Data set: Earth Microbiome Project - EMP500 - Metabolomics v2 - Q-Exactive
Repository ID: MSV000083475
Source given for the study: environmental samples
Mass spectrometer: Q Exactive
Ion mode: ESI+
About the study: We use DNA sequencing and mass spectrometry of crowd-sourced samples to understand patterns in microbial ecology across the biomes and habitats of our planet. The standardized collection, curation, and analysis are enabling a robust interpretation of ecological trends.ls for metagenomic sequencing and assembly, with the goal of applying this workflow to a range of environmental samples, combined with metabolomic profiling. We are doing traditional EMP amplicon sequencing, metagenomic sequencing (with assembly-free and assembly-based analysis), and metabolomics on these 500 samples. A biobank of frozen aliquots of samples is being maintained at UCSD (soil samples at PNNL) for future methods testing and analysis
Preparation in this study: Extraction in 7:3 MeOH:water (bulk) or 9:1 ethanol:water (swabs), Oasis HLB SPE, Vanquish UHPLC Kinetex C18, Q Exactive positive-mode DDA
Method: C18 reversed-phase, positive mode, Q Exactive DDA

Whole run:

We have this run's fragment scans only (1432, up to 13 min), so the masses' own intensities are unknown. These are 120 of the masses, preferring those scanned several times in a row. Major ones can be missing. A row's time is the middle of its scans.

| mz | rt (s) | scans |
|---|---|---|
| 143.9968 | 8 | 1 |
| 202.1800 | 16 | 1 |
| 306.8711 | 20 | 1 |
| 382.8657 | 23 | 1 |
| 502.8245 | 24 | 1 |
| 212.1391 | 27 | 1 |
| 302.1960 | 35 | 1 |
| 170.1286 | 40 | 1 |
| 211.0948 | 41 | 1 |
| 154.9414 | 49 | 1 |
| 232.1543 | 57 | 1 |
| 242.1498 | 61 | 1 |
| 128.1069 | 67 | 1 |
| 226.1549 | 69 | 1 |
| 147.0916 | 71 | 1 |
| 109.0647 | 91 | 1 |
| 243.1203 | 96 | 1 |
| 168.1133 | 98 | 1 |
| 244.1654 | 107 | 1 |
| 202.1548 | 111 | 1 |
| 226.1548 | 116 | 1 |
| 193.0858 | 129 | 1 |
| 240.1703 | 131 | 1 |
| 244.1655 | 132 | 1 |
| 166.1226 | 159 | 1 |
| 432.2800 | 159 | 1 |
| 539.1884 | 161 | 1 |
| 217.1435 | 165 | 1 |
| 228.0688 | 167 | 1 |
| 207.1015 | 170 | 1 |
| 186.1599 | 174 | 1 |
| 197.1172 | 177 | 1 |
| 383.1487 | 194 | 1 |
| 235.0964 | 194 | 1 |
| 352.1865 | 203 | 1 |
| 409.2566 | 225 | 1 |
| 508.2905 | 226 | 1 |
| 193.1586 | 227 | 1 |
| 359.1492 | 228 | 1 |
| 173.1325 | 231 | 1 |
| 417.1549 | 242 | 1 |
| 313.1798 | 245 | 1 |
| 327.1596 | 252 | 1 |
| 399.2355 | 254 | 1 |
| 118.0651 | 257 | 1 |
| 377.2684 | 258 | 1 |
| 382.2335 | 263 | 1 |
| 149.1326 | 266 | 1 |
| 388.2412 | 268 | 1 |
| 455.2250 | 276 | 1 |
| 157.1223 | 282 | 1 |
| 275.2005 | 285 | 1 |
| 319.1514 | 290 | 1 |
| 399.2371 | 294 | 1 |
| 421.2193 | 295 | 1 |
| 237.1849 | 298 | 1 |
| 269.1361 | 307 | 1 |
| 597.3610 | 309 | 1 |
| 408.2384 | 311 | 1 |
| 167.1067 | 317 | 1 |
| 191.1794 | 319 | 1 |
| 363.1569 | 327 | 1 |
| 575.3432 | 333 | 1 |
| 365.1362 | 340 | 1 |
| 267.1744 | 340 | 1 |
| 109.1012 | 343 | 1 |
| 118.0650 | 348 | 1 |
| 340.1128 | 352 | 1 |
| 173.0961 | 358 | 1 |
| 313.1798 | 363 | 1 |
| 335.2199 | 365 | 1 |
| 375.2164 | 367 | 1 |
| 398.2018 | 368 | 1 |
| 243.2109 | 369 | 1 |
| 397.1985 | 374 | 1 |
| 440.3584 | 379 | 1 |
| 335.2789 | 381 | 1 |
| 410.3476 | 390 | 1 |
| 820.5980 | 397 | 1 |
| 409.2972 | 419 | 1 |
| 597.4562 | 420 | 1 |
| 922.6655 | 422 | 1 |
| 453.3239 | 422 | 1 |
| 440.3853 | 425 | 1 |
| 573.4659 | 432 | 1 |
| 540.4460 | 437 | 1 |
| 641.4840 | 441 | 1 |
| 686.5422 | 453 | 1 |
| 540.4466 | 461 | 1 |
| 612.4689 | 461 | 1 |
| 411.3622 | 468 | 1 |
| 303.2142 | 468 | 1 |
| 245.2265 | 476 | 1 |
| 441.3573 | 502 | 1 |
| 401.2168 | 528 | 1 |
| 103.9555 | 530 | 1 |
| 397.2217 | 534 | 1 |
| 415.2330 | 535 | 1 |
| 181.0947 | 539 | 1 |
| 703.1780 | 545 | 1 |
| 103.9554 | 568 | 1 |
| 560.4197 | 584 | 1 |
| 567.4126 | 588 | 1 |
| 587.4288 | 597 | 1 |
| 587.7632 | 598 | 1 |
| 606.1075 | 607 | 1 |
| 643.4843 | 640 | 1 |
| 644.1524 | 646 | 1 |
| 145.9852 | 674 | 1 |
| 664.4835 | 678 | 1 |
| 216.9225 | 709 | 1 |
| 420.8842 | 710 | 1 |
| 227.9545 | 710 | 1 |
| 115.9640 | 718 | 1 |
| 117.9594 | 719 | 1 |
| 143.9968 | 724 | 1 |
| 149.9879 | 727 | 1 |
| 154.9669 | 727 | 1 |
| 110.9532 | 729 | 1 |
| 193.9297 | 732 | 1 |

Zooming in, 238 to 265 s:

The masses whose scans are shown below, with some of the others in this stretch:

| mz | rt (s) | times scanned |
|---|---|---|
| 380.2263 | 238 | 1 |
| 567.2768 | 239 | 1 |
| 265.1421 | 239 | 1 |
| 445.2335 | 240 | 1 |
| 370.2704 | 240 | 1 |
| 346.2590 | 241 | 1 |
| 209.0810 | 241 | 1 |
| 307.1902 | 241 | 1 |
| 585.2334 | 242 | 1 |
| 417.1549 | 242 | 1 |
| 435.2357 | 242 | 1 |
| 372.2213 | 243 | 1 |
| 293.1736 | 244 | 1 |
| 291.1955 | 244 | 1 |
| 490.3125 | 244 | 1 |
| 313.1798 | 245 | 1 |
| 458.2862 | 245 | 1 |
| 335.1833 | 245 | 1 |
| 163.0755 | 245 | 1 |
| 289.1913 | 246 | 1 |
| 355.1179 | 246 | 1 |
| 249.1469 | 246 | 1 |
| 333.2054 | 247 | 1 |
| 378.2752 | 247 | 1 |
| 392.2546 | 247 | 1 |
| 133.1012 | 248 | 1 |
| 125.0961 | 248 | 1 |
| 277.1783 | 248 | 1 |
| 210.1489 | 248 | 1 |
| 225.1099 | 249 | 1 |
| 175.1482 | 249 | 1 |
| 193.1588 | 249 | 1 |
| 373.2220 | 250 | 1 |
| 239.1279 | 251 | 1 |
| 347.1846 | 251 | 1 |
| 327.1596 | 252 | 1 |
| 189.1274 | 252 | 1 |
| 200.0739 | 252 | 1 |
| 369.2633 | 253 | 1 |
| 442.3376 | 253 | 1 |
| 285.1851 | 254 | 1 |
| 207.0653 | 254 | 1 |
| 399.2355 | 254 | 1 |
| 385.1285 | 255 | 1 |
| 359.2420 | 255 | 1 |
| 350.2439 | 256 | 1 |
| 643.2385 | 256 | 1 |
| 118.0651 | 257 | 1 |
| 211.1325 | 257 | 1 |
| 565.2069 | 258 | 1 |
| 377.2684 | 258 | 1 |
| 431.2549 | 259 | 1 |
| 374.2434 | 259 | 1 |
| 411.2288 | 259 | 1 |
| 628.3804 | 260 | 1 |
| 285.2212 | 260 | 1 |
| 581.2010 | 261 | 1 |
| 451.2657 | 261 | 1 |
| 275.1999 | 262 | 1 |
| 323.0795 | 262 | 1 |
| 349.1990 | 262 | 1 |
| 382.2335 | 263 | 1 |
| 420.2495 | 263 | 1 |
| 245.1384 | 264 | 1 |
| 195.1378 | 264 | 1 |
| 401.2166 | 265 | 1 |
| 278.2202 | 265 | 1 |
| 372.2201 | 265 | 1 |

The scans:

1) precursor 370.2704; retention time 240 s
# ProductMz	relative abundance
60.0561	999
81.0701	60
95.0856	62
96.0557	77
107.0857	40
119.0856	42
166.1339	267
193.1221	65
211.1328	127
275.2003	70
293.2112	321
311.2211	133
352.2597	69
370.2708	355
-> Ranked ion formulas (unconfirmed): C19H36N3O4+ 0.90. The first would be C19H35N3O4 as [M+H]+. Assuming C19H36N3O4+: assigned ions: 352.2597 C19H34N3O3+, 311.2211 C18H31O4+, 293.2112 C18H29O3+, 275.2003 C18H27O2+, 211.1328 C12H19O3+, 193.1221 C12H17O2+, 166.1339 C9H16N3+, 119.0856 C9H11+, 107.0857 C8H11+, 96.0557 C4H6N3+, 95.0856 C7H11+, 81.0701 C6H9+. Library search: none.

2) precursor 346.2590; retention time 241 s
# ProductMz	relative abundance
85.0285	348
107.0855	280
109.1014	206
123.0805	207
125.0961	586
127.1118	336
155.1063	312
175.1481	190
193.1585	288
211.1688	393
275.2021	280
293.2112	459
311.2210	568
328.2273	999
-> Likely formula C18H32O5 ([M+NH4]+, ion C18H36NO5+). Estimated probability 0.87.
Fragment ions: 85.0285: C4H5O2+; 107.0855: C8H11+; 109.1014: C8H13+; 123.0805: C8H11O+; 125.0961: C8H13O+; 127.1118: C8H15O+; 155.1063: C9H15O2+; 175.1481: C13H19+; 211.1688: C13H23O2+; 293.2112: C18H29O3+ (loss of 2 H2O + NH3); 311.2210: C18H31O4+ (loss of H2O + NH3)

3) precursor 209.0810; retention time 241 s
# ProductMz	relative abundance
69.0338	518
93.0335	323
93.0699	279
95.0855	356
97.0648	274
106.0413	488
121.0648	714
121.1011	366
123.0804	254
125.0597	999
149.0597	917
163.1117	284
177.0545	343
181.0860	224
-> The ion is C11H13O4+. Estimated probability 1.00.
Fragment ions: 69.0338: C4H5O+; 93.0335: C6H5O+; 93.0699: C7H9+; 95.0855: C7H11+; 97.0648: C6H9O+; 106.0413: C7H6O+•; 121.0648: C8H9O+ (loss of C3H4O3); 121.1011: C9H13+ (loss of C2O4); 123.0804: C8H11O+ (loss of C3H2O3); 125.0597: C7H9O2+ (loss of C4H4O2); 149.0597: C9H9O2+ (loss of C2H4O2); 177.0545: C10H9O3+ (loss of CH4O); 181.0860: C10H13O3+ (loss of CO)

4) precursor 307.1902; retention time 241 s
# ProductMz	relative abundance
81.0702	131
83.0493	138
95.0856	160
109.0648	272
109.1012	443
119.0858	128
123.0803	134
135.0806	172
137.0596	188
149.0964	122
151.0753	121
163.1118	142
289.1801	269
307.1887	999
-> The ion is C18H27O4+. Estimated probability 0.99.
Fragment ions: 81.0702: C6H9+; 83.0493: C5H7O+; 95.0856: C7H11+; 109.0648: C7H9O+; 109.1012: C8H13+; 119.0858: C9H11+; 123.0803: C8H11O+; 135.0806: C9H11O+; 137.0596: C8H9O2+; 149.0964: C10H13O+; 151.0753: C9H11O2+; 163.1118: C11H15O+; 289.1801: C18H25O3+ (loss of H2O); 307.1887: C18H27O4+ precursor

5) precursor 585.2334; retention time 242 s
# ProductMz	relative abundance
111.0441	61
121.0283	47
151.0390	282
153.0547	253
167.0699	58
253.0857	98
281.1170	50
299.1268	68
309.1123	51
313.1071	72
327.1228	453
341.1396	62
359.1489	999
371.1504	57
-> Likely formula C31H36O11 ([M+H]+, ion C31H37O11+). Estimated probability 0.86.
Chance of each structure for C31H36O11 [M+H]+: 0.17 COc1cc(C(=O)C(CO)Oc2c(OC)cc(C3Oc4c(OC)cc(CCCO)cc4C3CO)cc2OC)ccc1O (in silico); 0.03 COC1=CC2(C=C(OC)C1=O)C(CO)C(c1ccc(O)c(OC)c1)OC2C(CO)Oc1ccc(C=CCO)cc1OC; 0.80 something else
Fragment ions: 111.0441: C6H7O2+; 121.0283: C7H5O2+; 151.0390: C8H7O3+; 153.0547: C8H9O3+; 167.0699: C9H11O3+; 253.0857: C16H13O3+; 281.1170: C18H17O3+; 299.1268: C18H19O4+; 309.1123: C19H17O4+; 313.1071: C18H17O5+; 327.1228: C19H19O5+; 359.1489: C20H23O6+

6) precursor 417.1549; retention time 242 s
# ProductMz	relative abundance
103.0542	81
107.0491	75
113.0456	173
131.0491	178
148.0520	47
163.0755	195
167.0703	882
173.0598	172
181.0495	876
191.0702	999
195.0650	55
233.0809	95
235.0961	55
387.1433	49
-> The ion is C22H25O8+. Estimated probability 0.97. Likely class: Furanoid lignans.
Fragment ions: 103.0542: C8H7+; 107.0491: C7H7O+; 131.0491: C9H7O+; 163.0755: C10H11O2+; 167.0703: C9H11O3+; 173.0598: C11H9O2+; 181.0495: C9H9O4+; 191.0702: C11H11O3+; 195.0650: C10H11O4+; 233.0809: C13H13O4+; 235.0961: C13H15O4+; 387.1433: C21H23O7+ (loss of CH2O)

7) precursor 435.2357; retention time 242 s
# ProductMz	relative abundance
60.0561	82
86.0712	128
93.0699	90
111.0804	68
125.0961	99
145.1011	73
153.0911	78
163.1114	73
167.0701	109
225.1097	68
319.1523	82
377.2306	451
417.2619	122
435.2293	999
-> Likely formula C22H36O7 ([M+Na]+, ion C22H36NaO7+). A better scan would help confirm this. Estimated probability 0.89.
Fragment ions: 93.0699: C7H9+; 111.0804: C7H11O+; 125.0961: C8H13O+; 145.1011: C11H13+; 153.0911: C9H13O2+; 163.1114: C11H15O+; 167.0701: C9H11O3+; 225.1097: C10H18NaO4+; 319.1523: C16H24NaO5+; 377.2306: C20H34NaO5+ (loss of C2H2O2)

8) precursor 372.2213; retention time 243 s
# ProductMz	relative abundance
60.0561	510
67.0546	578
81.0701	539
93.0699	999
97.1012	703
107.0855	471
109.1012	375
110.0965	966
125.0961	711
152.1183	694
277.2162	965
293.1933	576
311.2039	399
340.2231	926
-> Low-mass fragments fit 152.1183 C8H14N3+, 125.0961 C8H13O+, 110.0965 C7H12N+, 109.1012 C8H13+, 107.0855 C8H11+, 97.1012 C7H13+, 93.0699 C7H9+, 81.0701 C6H9+, 67.0546 C5H7+. Ranked ion formulas (unconfirmed): C19H34NO4S+ 0.15. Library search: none.

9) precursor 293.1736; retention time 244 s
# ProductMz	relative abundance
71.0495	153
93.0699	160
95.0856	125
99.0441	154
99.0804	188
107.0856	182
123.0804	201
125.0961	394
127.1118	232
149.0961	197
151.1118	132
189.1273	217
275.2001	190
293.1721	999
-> Low-mass fragments fit 151.1118 C10H15O+, 149.0961 C10H13O+, 127.1118 C8H15O+, 125.0961 C8H13O+, 123.0804 C8H11O+, 107.0856 C8H11+, 99.0804 C6H11O+, 99.0441 C5H7O2+, 95.0856 C7H11+, 93.0699 C7H9+, 71.0495 C4H7O+. No formula scored well. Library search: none.

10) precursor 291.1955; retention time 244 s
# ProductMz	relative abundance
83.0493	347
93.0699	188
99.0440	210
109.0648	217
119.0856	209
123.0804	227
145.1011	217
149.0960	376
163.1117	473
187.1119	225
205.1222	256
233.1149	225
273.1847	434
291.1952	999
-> The ion is C18H27O3+. Estimated probability 1.00.
Fragment ions: 83.0493: C5H7O+; 93.0699: C7H9+; 99.0440: C5H7O2+; 109.0648: C7H9O+; 119.0856: C9H11+; 123.0804: C8H11O+; 145.1011: C11H13+; 149.0960: C10H13O+; 163.1117: C11H15O+; 187.1119: C13H15O+; 205.1222: C13H17O2+ (loss of C5H10O); 273.1847: C18H25O2+ (loss of H2O); 291.1952: C18H27O3+ precursor

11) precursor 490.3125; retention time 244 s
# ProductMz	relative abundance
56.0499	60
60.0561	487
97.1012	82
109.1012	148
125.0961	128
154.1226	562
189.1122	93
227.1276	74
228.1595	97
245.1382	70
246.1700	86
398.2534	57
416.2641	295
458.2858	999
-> Likely formula C23H43N3O8 ([M+H]+, ion C23H44N3O8+). Estimated probability 0.93.
Fragment ions: 56.0499: C3H6N+; 97.1012: C7H13+; 109.1012: C8H13+; 125.0961: C8H13O+; 154.1226: C9H16NO+; 189.1122: C9H17O4+; 227.1276: C12H19O4+; 228.1595: C12H22NO3+; 245.1382: C12H21O5+; 246.1700: C12H24NO4+; 398.2534: C21H36NO6+ (loss of C2H8N2O2); 416.2641: C21H38NO7+ (loss of C2H6N2O); 458.2858: C22H40N3O7+ (loss of CH4O)

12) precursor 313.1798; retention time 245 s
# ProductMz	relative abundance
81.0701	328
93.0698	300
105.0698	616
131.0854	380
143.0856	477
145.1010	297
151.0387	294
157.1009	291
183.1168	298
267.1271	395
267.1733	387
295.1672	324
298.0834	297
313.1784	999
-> The ion is C20H25O3+. Estimated probability 1.00.
Fragment ions: 81.0701: C6H9+; 93.0698: C7H9+; 105.0698: C8H9+; 131.0854: C10H11+; 143.0856: C11H11+; 145.1010: C11H13+; 151.0387: C8H7O3+; 157.1009: C12H13+; 183.1168: C14H15+; 267.1733: C19H23O+ (loss of CH2O2); 313.1784: C20H25O3+ precursor

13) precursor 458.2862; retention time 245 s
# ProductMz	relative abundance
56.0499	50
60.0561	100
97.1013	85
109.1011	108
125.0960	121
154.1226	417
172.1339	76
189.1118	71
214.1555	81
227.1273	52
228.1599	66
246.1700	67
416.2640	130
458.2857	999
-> Likely formula C22H39N3O7 ([M+H]+, ion C22H40N3O7+). Estimated probability 0.76.
Fragment ions: 56.0499: C3H6N+; 97.1013: C7H13+; 109.1011: C8H13+; 125.0960: C8H13O+; 154.1226: C9H16NO+; 172.1339: C9H18NO2+; 189.1118: C9H17O4+; 214.1555: C10H20N3O2+; 227.1273: C12H19O4+; 228.1599: C12H22NO3+; 246.1700: C12H24NO4+; 416.2640: C21H38NO7+ (loss of CH2N2); 458.2857: C22H40N3O7+ precursor

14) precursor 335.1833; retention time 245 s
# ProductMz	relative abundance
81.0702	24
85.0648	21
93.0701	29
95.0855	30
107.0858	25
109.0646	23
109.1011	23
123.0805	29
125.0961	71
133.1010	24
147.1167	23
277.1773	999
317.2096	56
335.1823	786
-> Likely formula C17H28O5 ([M+Na]+, ion C17H28NaO5+). This ion alone may not settle the call. Estimated probability 0.73.
Fragment ions: 125.0961: C8H13O+; 277.1773: C15H26NaO3+ (loss of C2H2O2); 335.1823: C17H28NaO5+ precursor

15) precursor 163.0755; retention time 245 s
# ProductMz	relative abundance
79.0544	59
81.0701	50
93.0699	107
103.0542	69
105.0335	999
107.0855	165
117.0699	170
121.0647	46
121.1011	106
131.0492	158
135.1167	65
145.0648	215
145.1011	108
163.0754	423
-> The ion is C10H11O2+. Estimated probability 1.00.
Fragment ions: 79.0544: C6H7+ (loss of C4H4O2); 81.0701: C6H9+ (loss of C4H2O2); 93.0699: C7H9+ (loss of C3H2O2); 103.0542: C8H7+ (loss of C2H4O2); 105.0335: C7H5O+ (loss of C3H6O); 107.0855: C8H11+ (loss of C2O2); 117.0699: C9H9+ (loss of CH2O2); 121.0647: C8H9O+ (loss of C2H2O); 131.0492: C9H7O+ (loss of CH4O); 145.0648: C10H9O+ (loss of H2O); 163.0754: C10H11O2+ precursor

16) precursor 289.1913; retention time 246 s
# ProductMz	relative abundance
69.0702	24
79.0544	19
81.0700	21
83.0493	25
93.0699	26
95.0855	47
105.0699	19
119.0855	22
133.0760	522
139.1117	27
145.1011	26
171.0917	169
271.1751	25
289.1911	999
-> Low-mass fragments fit 171.0917 C11H11N2+, 139.1117 C9H15O+, 133.0760 C8H9N2+, 95.0855 C7H11+, 93.0699 C7H9+. Ranked ion formulas (unconfirmed): C17H25N2O2+ 0.44. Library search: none.

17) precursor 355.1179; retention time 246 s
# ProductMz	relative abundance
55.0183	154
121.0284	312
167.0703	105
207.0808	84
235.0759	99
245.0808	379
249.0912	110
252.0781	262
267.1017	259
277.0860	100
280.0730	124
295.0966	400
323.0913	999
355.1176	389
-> Likely formula C20H18O6 ([M+H]+, ion C20H19O6+). Estimated probability 0.75.
Chance of each structure for C20H18O6 [M+H]+: 0.08 COC1=C(c2ccc(O)cc2)C2(CO2)C(OC)(c2ccc(O)cc2)C1=O; 0.03 3-Hydroxyterphenyllin, COc1cc(-c2ccc(O)cc2)c(OC)c(O)c1-c1ccc(O)c(O)c1; 0.89 something else
Fragment ions: 55.0183: C3H3O+; 121.0284: C7H5O2+; 167.0703: C9H11O3+; 207.0808: C15H11O+; 235.0759: C16H11O2+; 245.0808: C14H13O4+; 249.0912: C17H13O2+; 252.0781: C16H12O3+•; 267.1017: C17H15O3+ (loss of C3H4O3); 277.0860: C18H13O3+ (loss of C2H6O3); 280.0730: C17H12O4+•; 295.0966: C18H15O4+ (loss of C2H4O2); 323.0913: C19H15O5+ (loss of CH4O); 355.1176: C20H19O6+ precursor

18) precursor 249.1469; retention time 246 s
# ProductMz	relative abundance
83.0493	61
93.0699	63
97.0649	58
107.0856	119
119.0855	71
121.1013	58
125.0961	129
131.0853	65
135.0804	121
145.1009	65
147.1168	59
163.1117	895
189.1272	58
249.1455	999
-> Low-mass fragments fit 163.1117 C11H15O+, 147.1168 C11H15+, 145.1009 C11H13+, 135.0804 C9H11O+, 131.0853 C10H11+, 125.0961 C8H13O+, 121.1013 C9H13+, 119.0855 C9H11+, 107.0856 C8H11+, 97.0649 C6H9O+, 93.0699 C7H9+, 83.0493 C5H7O+. No formula scored well. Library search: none.

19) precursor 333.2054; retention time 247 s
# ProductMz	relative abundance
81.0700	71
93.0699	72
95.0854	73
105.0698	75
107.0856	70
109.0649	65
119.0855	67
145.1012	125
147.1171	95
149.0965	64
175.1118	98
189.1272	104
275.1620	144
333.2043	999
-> Tentative composition C20H29O4+. Estimated probability 0.83.
Fragment ions: 81.0700: C6H9+; 93.0699: C7H9+; 95.0854: C7H11+; 105.0698: C8H9+; 107.0856: C8H11+; 109.0649: C7H9O+; 119.0855: C9H11+; 145.1012: C11H13+; 147.1171: C11H15+; 149.0965: C10H13O+; 175.1118: C12H15O+; 189.1272: C13H17O+; 333.2043: C20H29O4+ precursor

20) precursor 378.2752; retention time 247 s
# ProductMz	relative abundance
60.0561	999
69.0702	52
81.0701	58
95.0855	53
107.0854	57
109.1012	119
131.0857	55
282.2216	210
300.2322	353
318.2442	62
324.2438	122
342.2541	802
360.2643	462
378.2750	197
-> Likely formula C21H35N3O3 ([M+H]+, ion C21H36N3O3+). Estimated probability 0.85.
Fragment ions: 69.0702: C5H9+; 81.0701: C6H9+; 95.0855: C7H11+; 107.0854: C8H11+; 109.1012: C8H13+; 131.0857: C10H11+; 282.2216: C20H28N+; 300.2322: C20H30NO+ (loss of CH6N2O2); 324.2438: C21H30N3+ (loss of 3 H2O); 342.2541: C21H32N3O+ (loss of 2 H2O); 360.2643: C21H34N3O2+ (loss of H2O); 378.2750: C21H36N3O3+ precursor

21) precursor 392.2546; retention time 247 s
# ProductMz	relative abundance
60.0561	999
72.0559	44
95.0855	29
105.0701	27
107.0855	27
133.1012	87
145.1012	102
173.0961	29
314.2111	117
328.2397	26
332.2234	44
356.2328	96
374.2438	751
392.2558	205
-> Likely formula C21H33N3O4 ([M+H]+, ion C21H34N3O4+). Estimated probability 0.81.
Fragment ions: 133.1012: C10H13+; 145.1012: C11H13+; 314.2111: C20H28NO2+ (loss of CH6N2O2); 356.2328: C21H30N3O2+ (loss of 2 H2O); 374.2438: C21H32N3O3+ (loss of H2O); 392.2558: C21H34N3O4+ precursor

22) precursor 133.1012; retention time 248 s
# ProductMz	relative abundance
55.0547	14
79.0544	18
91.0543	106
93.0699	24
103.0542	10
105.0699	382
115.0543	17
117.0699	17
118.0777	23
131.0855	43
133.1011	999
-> The ion is C10H13+. Estimated probability 1.00.
Fragment ions: 79.0544: C6H7+ (loss of C4H6); 91.0543: C7H7+ (loss of C3H6); 93.0699: C7H9+ (loss of C3H4); 105.0699: C8H9+ (loss of C2H4); 117.0699: C9H9+ (loss of CH4); 133.1011: C10H13+ precursor

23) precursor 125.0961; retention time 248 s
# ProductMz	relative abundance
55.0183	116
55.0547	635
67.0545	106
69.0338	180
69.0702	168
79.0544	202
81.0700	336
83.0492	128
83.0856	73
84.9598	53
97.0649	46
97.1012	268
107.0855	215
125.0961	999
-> The ion is C8H13O+. Estimated probability 1.00.
Fragment ions: 55.0183: C3H3O+ (loss of C5H10); 55.0547: C4H7+ (loss of C4H6O); 67.0545: C5H7+ (loss of C3H6O); 69.0338: C4H5O+ (loss of C4H8); 69.0702: C5H9+ (loss of C3H4O); 79.0544: C6H7+ (loss of C2H6O); 81.0700: C6H9+ (loss of C2H4O); 83.0492: C5H7O+ (loss of C3H6); 83.0856: C6H11+ (loss of C2H2O); 97.0649: C6H9O+ (loss of C2H4); 97.1012: C7H13+ (loss of CO); 107.0855: C8H11+ (loss of H2O); 125.0961: C8H13O+ precursor

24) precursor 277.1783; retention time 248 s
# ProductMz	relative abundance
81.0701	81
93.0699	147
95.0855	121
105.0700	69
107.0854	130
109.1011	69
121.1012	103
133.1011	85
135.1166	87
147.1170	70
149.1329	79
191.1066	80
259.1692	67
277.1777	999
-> Tentative composition C15H26NaO3+. Estimated probability 0.72.
Fragment ions: 81.0701: C6H9+; 93.0699: C7H9+; 95.0855: C7H11+; 105.0700: C8H9+; 107.0854: C8H11+; 109.1011: C8H13+; 121.1012: C9H13+; 133.1011: C10H13+; 135.1166: C10H15+; 147.1170: C11H15+; 149.1329: C11H17+; 277.1777: C15H26NaO3+ precursor

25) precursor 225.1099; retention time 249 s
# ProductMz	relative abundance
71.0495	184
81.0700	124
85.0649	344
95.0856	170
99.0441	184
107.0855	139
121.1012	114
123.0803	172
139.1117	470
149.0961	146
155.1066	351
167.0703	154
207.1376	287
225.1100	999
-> Likely formula C10H18O4 ([M+Na]+, ion C10H18NaO4+). A better scan would help confirm this. Estimated probability 0.75.
Fragment ions: 71.0495: C4H7O+; 81.0700: C6H9+; 85.0649: C5H9O+; 95.0856: C7H11+; 99.0441: C5H7O2+; 107.0855: C8H11+; 121.1012: C9H13+; 123.0803: C8H11O+; 139.1117: C9H15O+ (loss of CH3NaO3); 149.0961: C10H13O+; 155.1066: C9H15O2+ (loss of CH3NaO2); 225.1100: C10H18NaO4+ precursor

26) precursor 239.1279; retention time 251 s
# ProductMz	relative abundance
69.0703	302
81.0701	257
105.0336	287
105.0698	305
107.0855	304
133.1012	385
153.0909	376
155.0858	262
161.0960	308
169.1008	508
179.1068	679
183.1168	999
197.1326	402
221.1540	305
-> Tentative composition C13H19O4+. Estimated probability 0.66.
Chance of each structure for C13H18O4 [M+H]+: 0.07 CC(=O)OC1OC(=O)C=C2C(C)CCCC21C; 0.06 CC12CCC3C(C1)C(C(=O)O2)C(=O)OC3(C)C; 0.87 something else
Fragment ions: 69.0703: C5H9+; 81.0701: C6H9+; 105.0336: C7H5O+; 105.0698: C8H9+; 107.0855: C8H11+; 133.1012: C10H13+; 153.0909: C9H13O2+ (loss of C4H6O2); 155.0858: C12H11+; 161.0960: C11H13O+ (loss of C2H6O3); 179.1068: C11H15O2+ (loss of C2H4O2)

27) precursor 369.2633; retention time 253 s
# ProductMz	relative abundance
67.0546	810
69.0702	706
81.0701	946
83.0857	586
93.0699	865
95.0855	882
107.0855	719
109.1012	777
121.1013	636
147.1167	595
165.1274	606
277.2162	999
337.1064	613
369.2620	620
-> Tentative composition C21H37O5+. Estimated probability 0.80.
Fragment ions: 67.0546: C5H7+; 69.0702: C5H9+; 81.0701: C6H9+; 83.0857: C6H11+; 93.0699: C7H9+; 95.0855: C7H11+; 107.0855: C8H11+; 109.1012: C8H13+; 121.1013: C9H13+; 147.1167: C11H15+; 165.1274: C11H17O+; 277.2162: C18H29O2+ (loss of C3H8O3); 369.2620: C21H37O5+ precursor

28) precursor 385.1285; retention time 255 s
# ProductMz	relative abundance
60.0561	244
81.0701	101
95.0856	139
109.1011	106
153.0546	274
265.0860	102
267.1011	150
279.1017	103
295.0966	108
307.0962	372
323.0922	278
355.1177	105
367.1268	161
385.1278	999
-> The ion is C21H21O7+. Estimated probability 0.97.
Fragment ions: 81.0701: C6H9+; 95.0856: C7H11+; 109.1011: C8H13+; 153.0546: C8H9O3+; 265.0860: C17H13O3+; 267.1011: C17H15O3+; 279.1017: C18H15O3+; 295.0966: C18H15O4+ (loss of C3H6O3); 307.0962: C19H15O4+ (loss of C2H6O3); 323.0922: C19H15O5+ (loss of C2H6O2); 355.1177: C20H19O6+ (loss of CH2O); 385.1278: C21H21O7+ precursor

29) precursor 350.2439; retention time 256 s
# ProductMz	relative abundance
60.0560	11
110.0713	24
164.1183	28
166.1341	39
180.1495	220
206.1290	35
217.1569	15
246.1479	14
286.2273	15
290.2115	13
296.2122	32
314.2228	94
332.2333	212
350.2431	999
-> Likely formula C19H31N3O3 ([M+H]+, ion C19H32N3O3+). Estimated probability 0.92.
Fragment ions: 110.0713: C5H8N3+; 164.1183: C9H14N3+; 166.1341: C9H16N3+; 180.1495: C10H18N3+; 206.1290: C11H16N3O+; 246.1479: C15H20NO2+; 286.2273: C18H28N3+ (loss of CH2O2 + H2O); 290.2115: C18H28NO2+ (loss of CH4N2O); 296.2122: C19H26N3+ (loss of 3 H2O); 314.2228: C19H28N3O+ (loss of 2 H2O); 332.2333: C19H30N3O2+ (loss of H2O); 350.2431: C19H32N3O3+ precursor

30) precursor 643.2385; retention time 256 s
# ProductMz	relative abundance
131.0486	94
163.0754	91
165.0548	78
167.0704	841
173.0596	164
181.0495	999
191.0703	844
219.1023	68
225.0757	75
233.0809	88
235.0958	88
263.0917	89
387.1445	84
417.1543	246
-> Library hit: HDPP-syringaresinol; C33H38O13; [M+H]+; COc1cc(C(=O)C(CO)Oc2c(OC)cc(C3OCC4C(c5cc(OC)c(O)c(OC)c5)OCC34)cc2OC)cc(OC)c1O. No standard was run, so an isomer is possible.
Fragment ions: 131.0486: C9H7O+; 163.0754: C10H11O2+; 165.0548: C9H9O3+; 167.0704: C9H11O3+; 173.0596: C11H9O2+; 181.0495: C9H9O4+ from *C(=O)c1cc(OC)c(O)c(OC)c1; 191.0703: C11H11O3+; 219.1023: C13H15O3+; 225.0757: C11H13O5+ from *C(CO)C(=O)c1cc(OC)c(O)c(OC)c1; 233.0809: C13H13O4+; 235.0958: C13H15O4+; 263.0917: C14H15O5+; 417.1543: C22H25O8+

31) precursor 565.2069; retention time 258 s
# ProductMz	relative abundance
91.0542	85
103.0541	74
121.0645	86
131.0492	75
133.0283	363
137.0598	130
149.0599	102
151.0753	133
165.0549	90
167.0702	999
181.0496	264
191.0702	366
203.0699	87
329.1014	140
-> The ion is C31H33O10+. Estimated probability 0.93.
Fragment ions: 91.0542: C7H7+; 103.0541: C8H7+; 121.0645: C8H9O+; 131.0492: C9H7O+; 133.0283: C8H5O2+; 137.0598: C8H9O2+; 149.0599: C9H9O2+; 151.0753: C9H11O2+; 165.0549: C9H9O3+; 167.0702: C9H11O3+; 181.0496: C9H9O4+; 191.0702: C11H11O3+; 203.0699: C12H11O3+; 329.1014: C18H17O6+

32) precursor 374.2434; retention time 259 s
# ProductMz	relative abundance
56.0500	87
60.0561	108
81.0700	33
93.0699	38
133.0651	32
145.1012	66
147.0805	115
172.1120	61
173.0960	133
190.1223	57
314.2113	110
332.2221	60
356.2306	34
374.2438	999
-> Tentative composition C21H32N3O3+. This ion alone may not settle the call. Estimated probability 0.69.
Fragment ions: 56.0500: C3H6N+; 81.0700: C6H9+; 93.0699: C7H9+; 133.0651: C9H9O+; 145.1012: C11H13+; 147.0805: C10H11O+; 172.1120: C12H14N+; 173.0960: C12H13O+; 190.1223: C12H16NO+; 314.2113: C20H28NO2+ (loss of CH4N2O); 332.2221: C20H30NO3+ (loss of CH2N2); 374.2438: C21H32N3O3+ precursor

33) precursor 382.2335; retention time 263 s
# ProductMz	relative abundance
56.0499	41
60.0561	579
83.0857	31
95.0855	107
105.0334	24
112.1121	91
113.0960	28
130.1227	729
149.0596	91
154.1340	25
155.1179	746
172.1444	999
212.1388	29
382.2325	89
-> Best formula C19H31N3O5 as [M+H]+; not identified further.
Fragment ions: 56.0499: C3H6N+; 95.0855: C7H11+; 112.1121: C7H14N+; 130.1227: C7H16NO+; 149.0596: C9H9O2+; 155.1179: C8H15N2O+; 172.1444: C8H18N3O+; 382.2325: C19H32N3O5+ precursor

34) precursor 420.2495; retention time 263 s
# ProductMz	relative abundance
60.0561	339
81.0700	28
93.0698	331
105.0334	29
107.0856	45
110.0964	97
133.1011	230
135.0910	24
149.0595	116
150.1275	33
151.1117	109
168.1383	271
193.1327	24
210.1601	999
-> Ranked ion formulas (unconfirmed): C22H34N3O5+ 0.68. The first would be C22H33N3O5 as [M+H]+. Assuming C22H34N3O5+: peaks explained: 210.1601 C11H20N3O+, 168.1383 C10H18NO+, 151.1117 C10H15O+, 149.0595 C9H9O2+, 133.1011 C10H13+, 110.0964 C7H12N+, 107.0856 C8H11+, 93.0698 C7H9+. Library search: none.

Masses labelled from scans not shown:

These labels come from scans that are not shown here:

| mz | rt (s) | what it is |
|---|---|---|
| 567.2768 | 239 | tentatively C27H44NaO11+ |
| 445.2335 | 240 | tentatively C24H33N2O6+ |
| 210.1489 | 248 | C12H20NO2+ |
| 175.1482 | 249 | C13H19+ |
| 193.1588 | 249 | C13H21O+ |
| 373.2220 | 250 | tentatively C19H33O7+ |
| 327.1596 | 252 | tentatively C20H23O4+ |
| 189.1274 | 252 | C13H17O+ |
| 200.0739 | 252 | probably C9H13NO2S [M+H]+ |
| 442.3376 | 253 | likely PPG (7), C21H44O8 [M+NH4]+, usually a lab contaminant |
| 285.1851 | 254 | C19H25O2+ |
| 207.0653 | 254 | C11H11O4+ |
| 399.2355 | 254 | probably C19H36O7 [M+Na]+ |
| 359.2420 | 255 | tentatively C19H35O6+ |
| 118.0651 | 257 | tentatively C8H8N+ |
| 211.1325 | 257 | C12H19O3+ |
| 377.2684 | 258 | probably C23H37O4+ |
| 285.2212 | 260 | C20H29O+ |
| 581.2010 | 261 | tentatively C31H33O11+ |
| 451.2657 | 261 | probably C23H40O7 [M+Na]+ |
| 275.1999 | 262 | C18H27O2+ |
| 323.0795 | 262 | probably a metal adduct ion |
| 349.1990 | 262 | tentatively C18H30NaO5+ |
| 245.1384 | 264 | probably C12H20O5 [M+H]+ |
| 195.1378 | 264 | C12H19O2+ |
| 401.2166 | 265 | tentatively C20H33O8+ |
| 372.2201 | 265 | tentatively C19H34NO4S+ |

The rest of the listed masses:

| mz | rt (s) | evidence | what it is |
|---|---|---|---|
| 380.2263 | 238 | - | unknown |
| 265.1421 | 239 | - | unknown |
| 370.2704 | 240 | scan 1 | unknown |
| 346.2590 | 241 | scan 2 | probably C18H32O5 [M+NH4]+ |
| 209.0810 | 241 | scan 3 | C11H13O4+ |
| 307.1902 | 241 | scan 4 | C18H27O4+ |
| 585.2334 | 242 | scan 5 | probably C31H36O11 [M+H]+ |
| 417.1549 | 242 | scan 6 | C22H25O8+ |
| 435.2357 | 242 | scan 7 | probably C22H36O7 [M+Na]+ |
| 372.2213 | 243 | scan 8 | unknown |
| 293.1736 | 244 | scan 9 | unknown |
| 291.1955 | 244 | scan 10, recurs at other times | C18H27O3+ (perhaps background, or a peak's tail) |
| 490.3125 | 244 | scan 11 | probably C23H43N3O8 [M+H]+ |
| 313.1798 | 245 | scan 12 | C20H25O3+ |
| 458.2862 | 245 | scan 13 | probably C22H39N3O7 [M+H]+ |
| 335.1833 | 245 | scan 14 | probably C17H28O5 [M+Na]+ |
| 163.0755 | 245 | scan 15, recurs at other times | C10H11O2+ (perhaps background, or a peak's tail) |
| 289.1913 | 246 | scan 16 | unknown |
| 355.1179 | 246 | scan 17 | probably C20H18O6 [M+H]+ |
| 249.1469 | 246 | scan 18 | unknown |
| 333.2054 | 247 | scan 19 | tentatively C20H29O4+ |
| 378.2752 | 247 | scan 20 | probably C21H35N3O3 [M+H]+ |
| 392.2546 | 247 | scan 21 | probably C21H33N3O4 [M+H]+ |
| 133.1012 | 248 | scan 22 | C10H13+ |
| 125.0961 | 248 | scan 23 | C8H13O+ |
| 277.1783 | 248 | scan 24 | tentatively C15H26NaO3+ |
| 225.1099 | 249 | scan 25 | probably C10H18O4 [M+Na]+ |
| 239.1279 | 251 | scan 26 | tentatively C13H19O4+ |
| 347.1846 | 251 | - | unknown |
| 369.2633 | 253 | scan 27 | tentatively C21H37O5+ |
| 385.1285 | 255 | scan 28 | C21H21O7+ |
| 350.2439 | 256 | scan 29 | probably C19H31N3O3 [M+H]+ |
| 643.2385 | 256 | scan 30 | putatively HDPP-syringaresinol, C33H38O13 [M+H]+ |
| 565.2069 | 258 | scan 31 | C31H33O10+ |
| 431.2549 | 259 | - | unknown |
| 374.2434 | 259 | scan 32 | tentatively C21H32N3O3+ |
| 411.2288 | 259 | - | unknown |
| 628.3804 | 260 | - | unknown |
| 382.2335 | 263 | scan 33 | probably C19H31N3O5 [M+H]+ |
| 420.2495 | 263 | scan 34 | unknown |
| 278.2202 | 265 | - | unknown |